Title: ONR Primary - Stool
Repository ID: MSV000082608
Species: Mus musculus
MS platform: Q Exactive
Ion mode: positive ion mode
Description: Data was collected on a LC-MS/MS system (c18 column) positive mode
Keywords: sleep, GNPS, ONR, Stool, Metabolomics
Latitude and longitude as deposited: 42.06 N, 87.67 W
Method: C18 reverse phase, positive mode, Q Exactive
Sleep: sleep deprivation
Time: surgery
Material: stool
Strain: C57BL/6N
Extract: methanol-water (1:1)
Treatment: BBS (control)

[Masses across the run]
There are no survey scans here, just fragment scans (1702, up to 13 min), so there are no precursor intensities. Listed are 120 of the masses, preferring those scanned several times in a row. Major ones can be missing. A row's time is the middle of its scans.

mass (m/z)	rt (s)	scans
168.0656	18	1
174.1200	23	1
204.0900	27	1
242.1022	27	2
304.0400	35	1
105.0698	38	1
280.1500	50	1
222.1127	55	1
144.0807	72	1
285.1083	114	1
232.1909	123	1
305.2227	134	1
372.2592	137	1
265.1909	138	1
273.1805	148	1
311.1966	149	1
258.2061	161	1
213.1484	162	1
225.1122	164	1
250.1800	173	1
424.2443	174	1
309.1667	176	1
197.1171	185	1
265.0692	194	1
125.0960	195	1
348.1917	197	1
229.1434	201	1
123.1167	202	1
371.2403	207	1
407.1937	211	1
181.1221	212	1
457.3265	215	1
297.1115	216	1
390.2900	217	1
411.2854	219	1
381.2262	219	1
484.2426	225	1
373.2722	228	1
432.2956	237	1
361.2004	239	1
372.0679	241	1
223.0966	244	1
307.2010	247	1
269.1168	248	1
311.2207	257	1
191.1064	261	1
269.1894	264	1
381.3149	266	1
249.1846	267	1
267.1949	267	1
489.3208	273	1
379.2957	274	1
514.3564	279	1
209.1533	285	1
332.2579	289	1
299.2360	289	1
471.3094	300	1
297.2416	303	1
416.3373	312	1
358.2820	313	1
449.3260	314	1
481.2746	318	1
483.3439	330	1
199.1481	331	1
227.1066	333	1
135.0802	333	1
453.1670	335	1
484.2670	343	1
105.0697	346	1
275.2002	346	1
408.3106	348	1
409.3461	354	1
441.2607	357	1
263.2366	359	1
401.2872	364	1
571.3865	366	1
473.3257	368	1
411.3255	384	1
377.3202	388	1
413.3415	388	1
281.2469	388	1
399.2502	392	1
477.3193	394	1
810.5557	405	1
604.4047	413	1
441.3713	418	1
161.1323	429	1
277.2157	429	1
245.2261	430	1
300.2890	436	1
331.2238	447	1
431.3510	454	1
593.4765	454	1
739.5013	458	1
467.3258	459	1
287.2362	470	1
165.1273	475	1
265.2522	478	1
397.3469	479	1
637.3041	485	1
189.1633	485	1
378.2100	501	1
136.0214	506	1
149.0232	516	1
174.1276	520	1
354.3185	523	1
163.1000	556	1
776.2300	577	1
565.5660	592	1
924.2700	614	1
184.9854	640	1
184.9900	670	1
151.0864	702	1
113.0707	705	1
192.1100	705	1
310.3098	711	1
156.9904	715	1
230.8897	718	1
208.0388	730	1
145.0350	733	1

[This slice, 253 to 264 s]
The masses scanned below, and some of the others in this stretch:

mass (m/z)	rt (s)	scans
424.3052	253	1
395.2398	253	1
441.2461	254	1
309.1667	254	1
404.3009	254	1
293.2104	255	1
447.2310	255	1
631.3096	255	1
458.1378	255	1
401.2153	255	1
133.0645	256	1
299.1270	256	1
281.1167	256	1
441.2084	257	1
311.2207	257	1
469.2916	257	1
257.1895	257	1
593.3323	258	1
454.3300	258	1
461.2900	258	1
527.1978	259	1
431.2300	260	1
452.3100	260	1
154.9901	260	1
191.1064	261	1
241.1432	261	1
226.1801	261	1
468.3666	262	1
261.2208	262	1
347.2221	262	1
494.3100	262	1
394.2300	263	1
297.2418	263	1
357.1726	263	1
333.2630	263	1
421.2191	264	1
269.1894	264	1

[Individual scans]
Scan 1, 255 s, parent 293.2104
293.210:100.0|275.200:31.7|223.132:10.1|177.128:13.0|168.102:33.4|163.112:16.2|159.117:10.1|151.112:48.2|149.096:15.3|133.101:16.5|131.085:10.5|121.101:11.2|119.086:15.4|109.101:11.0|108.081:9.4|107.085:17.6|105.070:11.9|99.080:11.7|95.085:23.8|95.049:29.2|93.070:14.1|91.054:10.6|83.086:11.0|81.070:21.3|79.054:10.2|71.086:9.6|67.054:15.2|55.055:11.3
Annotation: Fragments: 275.200 C18H27O2+, 151.112 C10H15O+, 107.085 C8H11+, 95.085 C7H11+, 95.049 C6H7O+, 81.070 C6H9+. Composition C18H29O3+; not identified further. Likely class: Fatty Acyls.

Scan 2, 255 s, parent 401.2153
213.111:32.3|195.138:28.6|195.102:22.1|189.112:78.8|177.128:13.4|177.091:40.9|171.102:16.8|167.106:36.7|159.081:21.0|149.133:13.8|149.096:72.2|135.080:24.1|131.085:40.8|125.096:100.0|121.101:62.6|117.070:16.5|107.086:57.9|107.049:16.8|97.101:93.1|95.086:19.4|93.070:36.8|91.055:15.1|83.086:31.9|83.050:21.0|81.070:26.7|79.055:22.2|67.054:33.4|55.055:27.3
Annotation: C20H33O8+; most likely C20H32O8 as [M+H]+. No structure assigned.

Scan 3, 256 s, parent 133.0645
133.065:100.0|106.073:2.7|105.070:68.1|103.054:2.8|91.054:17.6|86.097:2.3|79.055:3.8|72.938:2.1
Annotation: Composition C9H9O+; not identified further.

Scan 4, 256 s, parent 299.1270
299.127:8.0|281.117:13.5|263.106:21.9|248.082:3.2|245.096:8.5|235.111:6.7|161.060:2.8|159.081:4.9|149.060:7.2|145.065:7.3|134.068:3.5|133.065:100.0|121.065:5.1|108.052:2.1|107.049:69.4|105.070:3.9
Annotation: Fragments: 281.117 C18H17O3+, 263.106 C18H15O2+, 245.096 C18H13O+, 145.065 C10H9O+, 133.065 C9H9O+, 107.049 C7H7O+. Neutral formula C18H18O4 ([M+H]+); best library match Enterolactone, SMILES O=C1OCC(Cc2cccc(O)c2)C1Cc1cccc(O)c1.

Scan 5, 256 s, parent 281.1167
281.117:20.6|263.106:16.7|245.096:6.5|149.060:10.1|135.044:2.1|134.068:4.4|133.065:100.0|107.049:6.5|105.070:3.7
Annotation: Appears at about the same time as scan 4, and the two masses fit one molecule, C18H18O4, as [M+H]+ there and [M+H-H2O]+ here. The ion is then C18H17O3+.

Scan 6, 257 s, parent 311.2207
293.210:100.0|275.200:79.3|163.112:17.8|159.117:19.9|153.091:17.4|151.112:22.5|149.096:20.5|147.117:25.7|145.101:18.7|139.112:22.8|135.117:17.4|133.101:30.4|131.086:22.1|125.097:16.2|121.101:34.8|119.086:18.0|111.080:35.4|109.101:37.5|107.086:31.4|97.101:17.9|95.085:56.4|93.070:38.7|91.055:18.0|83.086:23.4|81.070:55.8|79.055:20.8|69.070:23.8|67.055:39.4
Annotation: Composition C18H31O4+; not identified further.

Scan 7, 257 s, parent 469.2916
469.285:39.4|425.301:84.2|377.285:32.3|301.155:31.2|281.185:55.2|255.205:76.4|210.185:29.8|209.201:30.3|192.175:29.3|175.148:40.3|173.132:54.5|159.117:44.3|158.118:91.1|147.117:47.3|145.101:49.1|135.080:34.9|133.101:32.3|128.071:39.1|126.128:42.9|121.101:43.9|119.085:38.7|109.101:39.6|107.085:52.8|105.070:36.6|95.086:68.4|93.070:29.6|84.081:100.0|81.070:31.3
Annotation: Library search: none. Tentative formulas, best first: C24H41N2O7+ 0.12. Losses from the precursor: CO2 to 425.301. By mass alone: 173.132 C13H17+, 158.118 C8H16NO2+, 107.085 C8H11+, 95.086 C7H11+, 84.081 C5H10N+. Possible markers: 84.081 (lysine or pipecolate immonium).

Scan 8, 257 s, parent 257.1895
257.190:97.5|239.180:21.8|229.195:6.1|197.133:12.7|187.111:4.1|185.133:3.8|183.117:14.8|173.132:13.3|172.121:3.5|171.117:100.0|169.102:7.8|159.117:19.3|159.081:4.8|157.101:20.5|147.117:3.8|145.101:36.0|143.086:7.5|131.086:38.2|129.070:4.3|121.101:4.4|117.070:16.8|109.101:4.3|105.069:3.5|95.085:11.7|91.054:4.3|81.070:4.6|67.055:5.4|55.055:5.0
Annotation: Composition C18H25O+; not identified further.

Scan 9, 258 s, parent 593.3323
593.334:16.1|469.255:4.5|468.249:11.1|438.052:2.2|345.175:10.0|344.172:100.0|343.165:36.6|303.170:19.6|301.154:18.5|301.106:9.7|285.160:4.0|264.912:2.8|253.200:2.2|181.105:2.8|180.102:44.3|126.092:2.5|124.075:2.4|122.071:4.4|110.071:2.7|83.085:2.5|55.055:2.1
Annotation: Tentatively Urobilinogen, CCC1=C(C)C(Cc2[nH]c(Cc3[nH]c(CC4NC(=O)C(C)=C4CC)c(C)c3CCC(=O)O)c(CCC(=O)O)c2C)NC1=O (C33H44N4O6, [M+H]+). Likely class: Tetrapyrroles and derivatives.
Candidates for C33H44N4O6 [M+H]+, with the chance of each:
- Urobilinogen, CCC1=C(C)C(Cc2[nH]c(Cc3[nH]c(CC4NC(=O)C(C)=C4CC)c(C)c3CCC(=O)O)c(CCC(=O)O)c2C)NC1=O, p=0.59
- CCC=C(C)C(Cc1[nH]c(C=C2N=C(CC3NC(=O)C(C)=C3CC)C(C)=C2CCC(=O)O)c(CCC(=O)O)c1C)NC=O, p=0.05
- something else, p=0.36

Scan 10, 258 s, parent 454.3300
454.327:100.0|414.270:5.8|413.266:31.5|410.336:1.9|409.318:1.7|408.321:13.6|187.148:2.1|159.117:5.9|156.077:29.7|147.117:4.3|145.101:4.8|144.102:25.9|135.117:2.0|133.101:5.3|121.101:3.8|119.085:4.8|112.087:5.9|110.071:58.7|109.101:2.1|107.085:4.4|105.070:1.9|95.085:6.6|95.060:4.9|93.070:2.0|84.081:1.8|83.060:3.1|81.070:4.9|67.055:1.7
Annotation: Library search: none. No confident formula. By mass alone: 156.077 C6H10N3O2+, 144.102 C7H14NO2+, 112.087 C5H10N3+, 110.071 C5H8N3+, 95.085 C7H11+. Possible markers: 110.071 (histidine immonium).

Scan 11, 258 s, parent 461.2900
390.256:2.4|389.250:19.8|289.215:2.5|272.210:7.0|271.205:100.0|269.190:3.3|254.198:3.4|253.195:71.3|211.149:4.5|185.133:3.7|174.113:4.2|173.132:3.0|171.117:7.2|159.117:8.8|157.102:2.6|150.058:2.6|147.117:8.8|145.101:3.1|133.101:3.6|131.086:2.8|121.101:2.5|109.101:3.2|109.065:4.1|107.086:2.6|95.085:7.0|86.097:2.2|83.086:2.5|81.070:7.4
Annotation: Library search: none. No confident formula. By mass alone: 171.117 C13H15+, 159.117 C12H15+, 147.117 C11H15+, 95.085 C7H11+, 81.070 C6H9+.

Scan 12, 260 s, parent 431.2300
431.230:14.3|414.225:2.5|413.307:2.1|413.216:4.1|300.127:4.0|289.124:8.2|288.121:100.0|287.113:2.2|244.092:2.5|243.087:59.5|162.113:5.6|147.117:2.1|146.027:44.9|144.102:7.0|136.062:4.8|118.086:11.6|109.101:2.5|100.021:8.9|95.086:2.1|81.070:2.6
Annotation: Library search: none. No confident formula. By mass alone: 162.113 C7H16NO3+, 144.102 C7H14NO2+, 118.086 C5H12NO2+.

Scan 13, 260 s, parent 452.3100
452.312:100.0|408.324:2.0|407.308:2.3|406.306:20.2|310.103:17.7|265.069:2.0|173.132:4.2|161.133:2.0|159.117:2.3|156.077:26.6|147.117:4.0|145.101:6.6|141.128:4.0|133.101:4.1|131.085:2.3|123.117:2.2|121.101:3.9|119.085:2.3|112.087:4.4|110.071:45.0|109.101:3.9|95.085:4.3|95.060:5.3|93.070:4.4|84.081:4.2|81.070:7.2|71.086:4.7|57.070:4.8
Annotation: C24H42N3O5+; most likely C24H41N3O5 as [M+H]+. No structure assigned. A better scan would help confirm this.
Candidates for C24H41N3O5 [M+H]+, with the chance of each:
- O=C(O)CCCCCCCCCCCCCCCCC(=O)NC(Cc1cnc[nH]1)C(=O)O (in silico), p=0.15
- something else, p=0.85

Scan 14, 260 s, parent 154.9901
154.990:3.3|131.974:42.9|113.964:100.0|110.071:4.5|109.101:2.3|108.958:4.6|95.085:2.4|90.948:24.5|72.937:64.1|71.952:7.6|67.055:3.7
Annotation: Reads as inorganic or metal-containing ion.

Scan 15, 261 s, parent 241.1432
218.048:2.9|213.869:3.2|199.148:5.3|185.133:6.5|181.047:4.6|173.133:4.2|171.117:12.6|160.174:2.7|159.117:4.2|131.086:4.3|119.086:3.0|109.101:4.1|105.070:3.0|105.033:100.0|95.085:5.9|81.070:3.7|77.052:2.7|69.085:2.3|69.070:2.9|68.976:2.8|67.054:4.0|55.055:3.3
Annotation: C13H21O4+; most likely C13H20O4 as [M+H]+. No structure assigned. A better scan would help confirm this.

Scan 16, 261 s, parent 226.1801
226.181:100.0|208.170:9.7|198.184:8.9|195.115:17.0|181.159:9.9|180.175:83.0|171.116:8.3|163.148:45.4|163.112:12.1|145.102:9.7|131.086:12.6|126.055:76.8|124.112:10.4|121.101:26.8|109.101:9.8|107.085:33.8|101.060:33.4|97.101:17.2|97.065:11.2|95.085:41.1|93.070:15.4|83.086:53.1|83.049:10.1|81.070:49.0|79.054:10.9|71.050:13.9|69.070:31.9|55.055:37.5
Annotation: Fragments: 180.175 C12H22N+, 83.086 C6H11+, 81.070 C6H9+. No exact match. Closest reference: FA 13:1;O2 ([M+H-H2O]+ 227.1642), shifted by -0.9840 (+HN -O). Ion formula C13H24NO2+. The link is tentative.

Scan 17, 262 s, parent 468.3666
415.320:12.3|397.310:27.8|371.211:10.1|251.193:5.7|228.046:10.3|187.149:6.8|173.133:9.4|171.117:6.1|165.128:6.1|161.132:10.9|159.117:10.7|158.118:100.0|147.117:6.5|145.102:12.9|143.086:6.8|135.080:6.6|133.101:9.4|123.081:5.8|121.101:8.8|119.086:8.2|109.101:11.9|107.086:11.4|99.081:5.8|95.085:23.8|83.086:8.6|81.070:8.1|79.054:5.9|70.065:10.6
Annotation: Best ion formula, uncertain: C27H50NO5+. Likely class: Steroids and steroid derivatives.

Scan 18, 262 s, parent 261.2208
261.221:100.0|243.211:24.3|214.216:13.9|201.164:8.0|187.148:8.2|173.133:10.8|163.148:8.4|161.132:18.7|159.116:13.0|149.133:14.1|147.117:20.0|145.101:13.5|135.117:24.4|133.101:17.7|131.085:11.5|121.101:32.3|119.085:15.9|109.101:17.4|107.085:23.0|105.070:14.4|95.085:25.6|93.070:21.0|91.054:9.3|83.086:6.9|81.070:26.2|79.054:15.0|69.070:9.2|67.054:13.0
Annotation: Assigned ions: 243.211 C18H27+, 135.117 C10H15+, 121.101 C9H13+, 107.085 C8H11+, 95.085 C7H11+, 81.070 C6H9+. Composition C18H29O+; not identified further.

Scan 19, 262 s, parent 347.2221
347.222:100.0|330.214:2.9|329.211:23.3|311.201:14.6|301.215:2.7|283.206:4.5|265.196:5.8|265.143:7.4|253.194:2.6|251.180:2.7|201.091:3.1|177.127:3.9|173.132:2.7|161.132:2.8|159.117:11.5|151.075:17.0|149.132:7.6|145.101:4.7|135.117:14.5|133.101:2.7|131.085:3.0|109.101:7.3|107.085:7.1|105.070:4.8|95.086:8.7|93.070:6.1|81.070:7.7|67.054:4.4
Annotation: C21H31O4+; most likely C21H30O4 as [M+H]+. No structure assigned.
Candidates for C21H30O4 [M+H]+, with the chance of each:
- CC(=O)C12OC1CC1C3CCC4CC(O)CCC4(C)C3C(=O)CC12C, p=0.12
- CC12CC(=O)C3C(CCC4CC(O)CCC43C)C1CC=C2C(=O)CO (in silico), p=0.05
- CC12CCC3C(CCC4CCCCC43C)C1=CC(=O)C2C(=O)C(O)O, p=0.04
- CC12CC(=O)C3C(CCC4CC(O)CCC43C)C1CC=C2CC(=O)O, p=0.03
- something else, p=0.76

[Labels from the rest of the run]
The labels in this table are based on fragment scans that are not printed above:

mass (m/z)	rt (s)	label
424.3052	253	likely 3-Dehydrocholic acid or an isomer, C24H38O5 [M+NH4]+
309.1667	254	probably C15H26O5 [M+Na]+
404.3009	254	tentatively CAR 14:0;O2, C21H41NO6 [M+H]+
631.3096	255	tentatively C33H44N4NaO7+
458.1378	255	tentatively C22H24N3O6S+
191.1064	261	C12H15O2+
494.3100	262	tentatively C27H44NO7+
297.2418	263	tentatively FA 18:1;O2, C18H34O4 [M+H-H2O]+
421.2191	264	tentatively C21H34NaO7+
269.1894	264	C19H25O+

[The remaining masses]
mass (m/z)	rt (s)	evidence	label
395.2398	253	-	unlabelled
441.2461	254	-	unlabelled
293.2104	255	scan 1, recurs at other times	C18H29O3+ (perhaps background, or a peak's tail)
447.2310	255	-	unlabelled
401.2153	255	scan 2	probably C20H32O8 [M+H]+
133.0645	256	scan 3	C9H9O+
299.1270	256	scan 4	putatively Enterolactone, C18H18O4 [M+H]+
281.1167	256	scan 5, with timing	probably [M+H-H2O]+ of the molecule that gives 299.1270 (putatively Enterolactone)
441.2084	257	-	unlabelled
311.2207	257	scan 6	C18H31O4+
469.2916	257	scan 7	unlabelled
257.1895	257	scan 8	C18H25O+
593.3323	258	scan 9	tentatively Urobilinogen, C33H44N4O6 [M+H]+
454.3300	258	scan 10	unlabelled
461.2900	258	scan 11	unlabelled
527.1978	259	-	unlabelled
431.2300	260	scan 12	unlabelled
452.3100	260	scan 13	probably C24H41N3O5 [M+H]+
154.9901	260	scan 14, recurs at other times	probably an inorganic or metal-containing ion (perhaps background, or a peak's tail)
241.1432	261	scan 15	probably C13H20O4 [M+H]+
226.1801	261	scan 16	C13H24NO2+
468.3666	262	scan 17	tentatively C27H50NO5+
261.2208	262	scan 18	C18H29O+
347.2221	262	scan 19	probably C21H30O4 [M+H]+
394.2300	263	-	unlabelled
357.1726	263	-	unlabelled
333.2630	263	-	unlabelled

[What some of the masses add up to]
- At 256 s, 2 masses probably come from one molecule, putatively Enterolactone (C18H18O4): 299.1270 [M+H]+ and 281.1167 [M+H-H2O]+.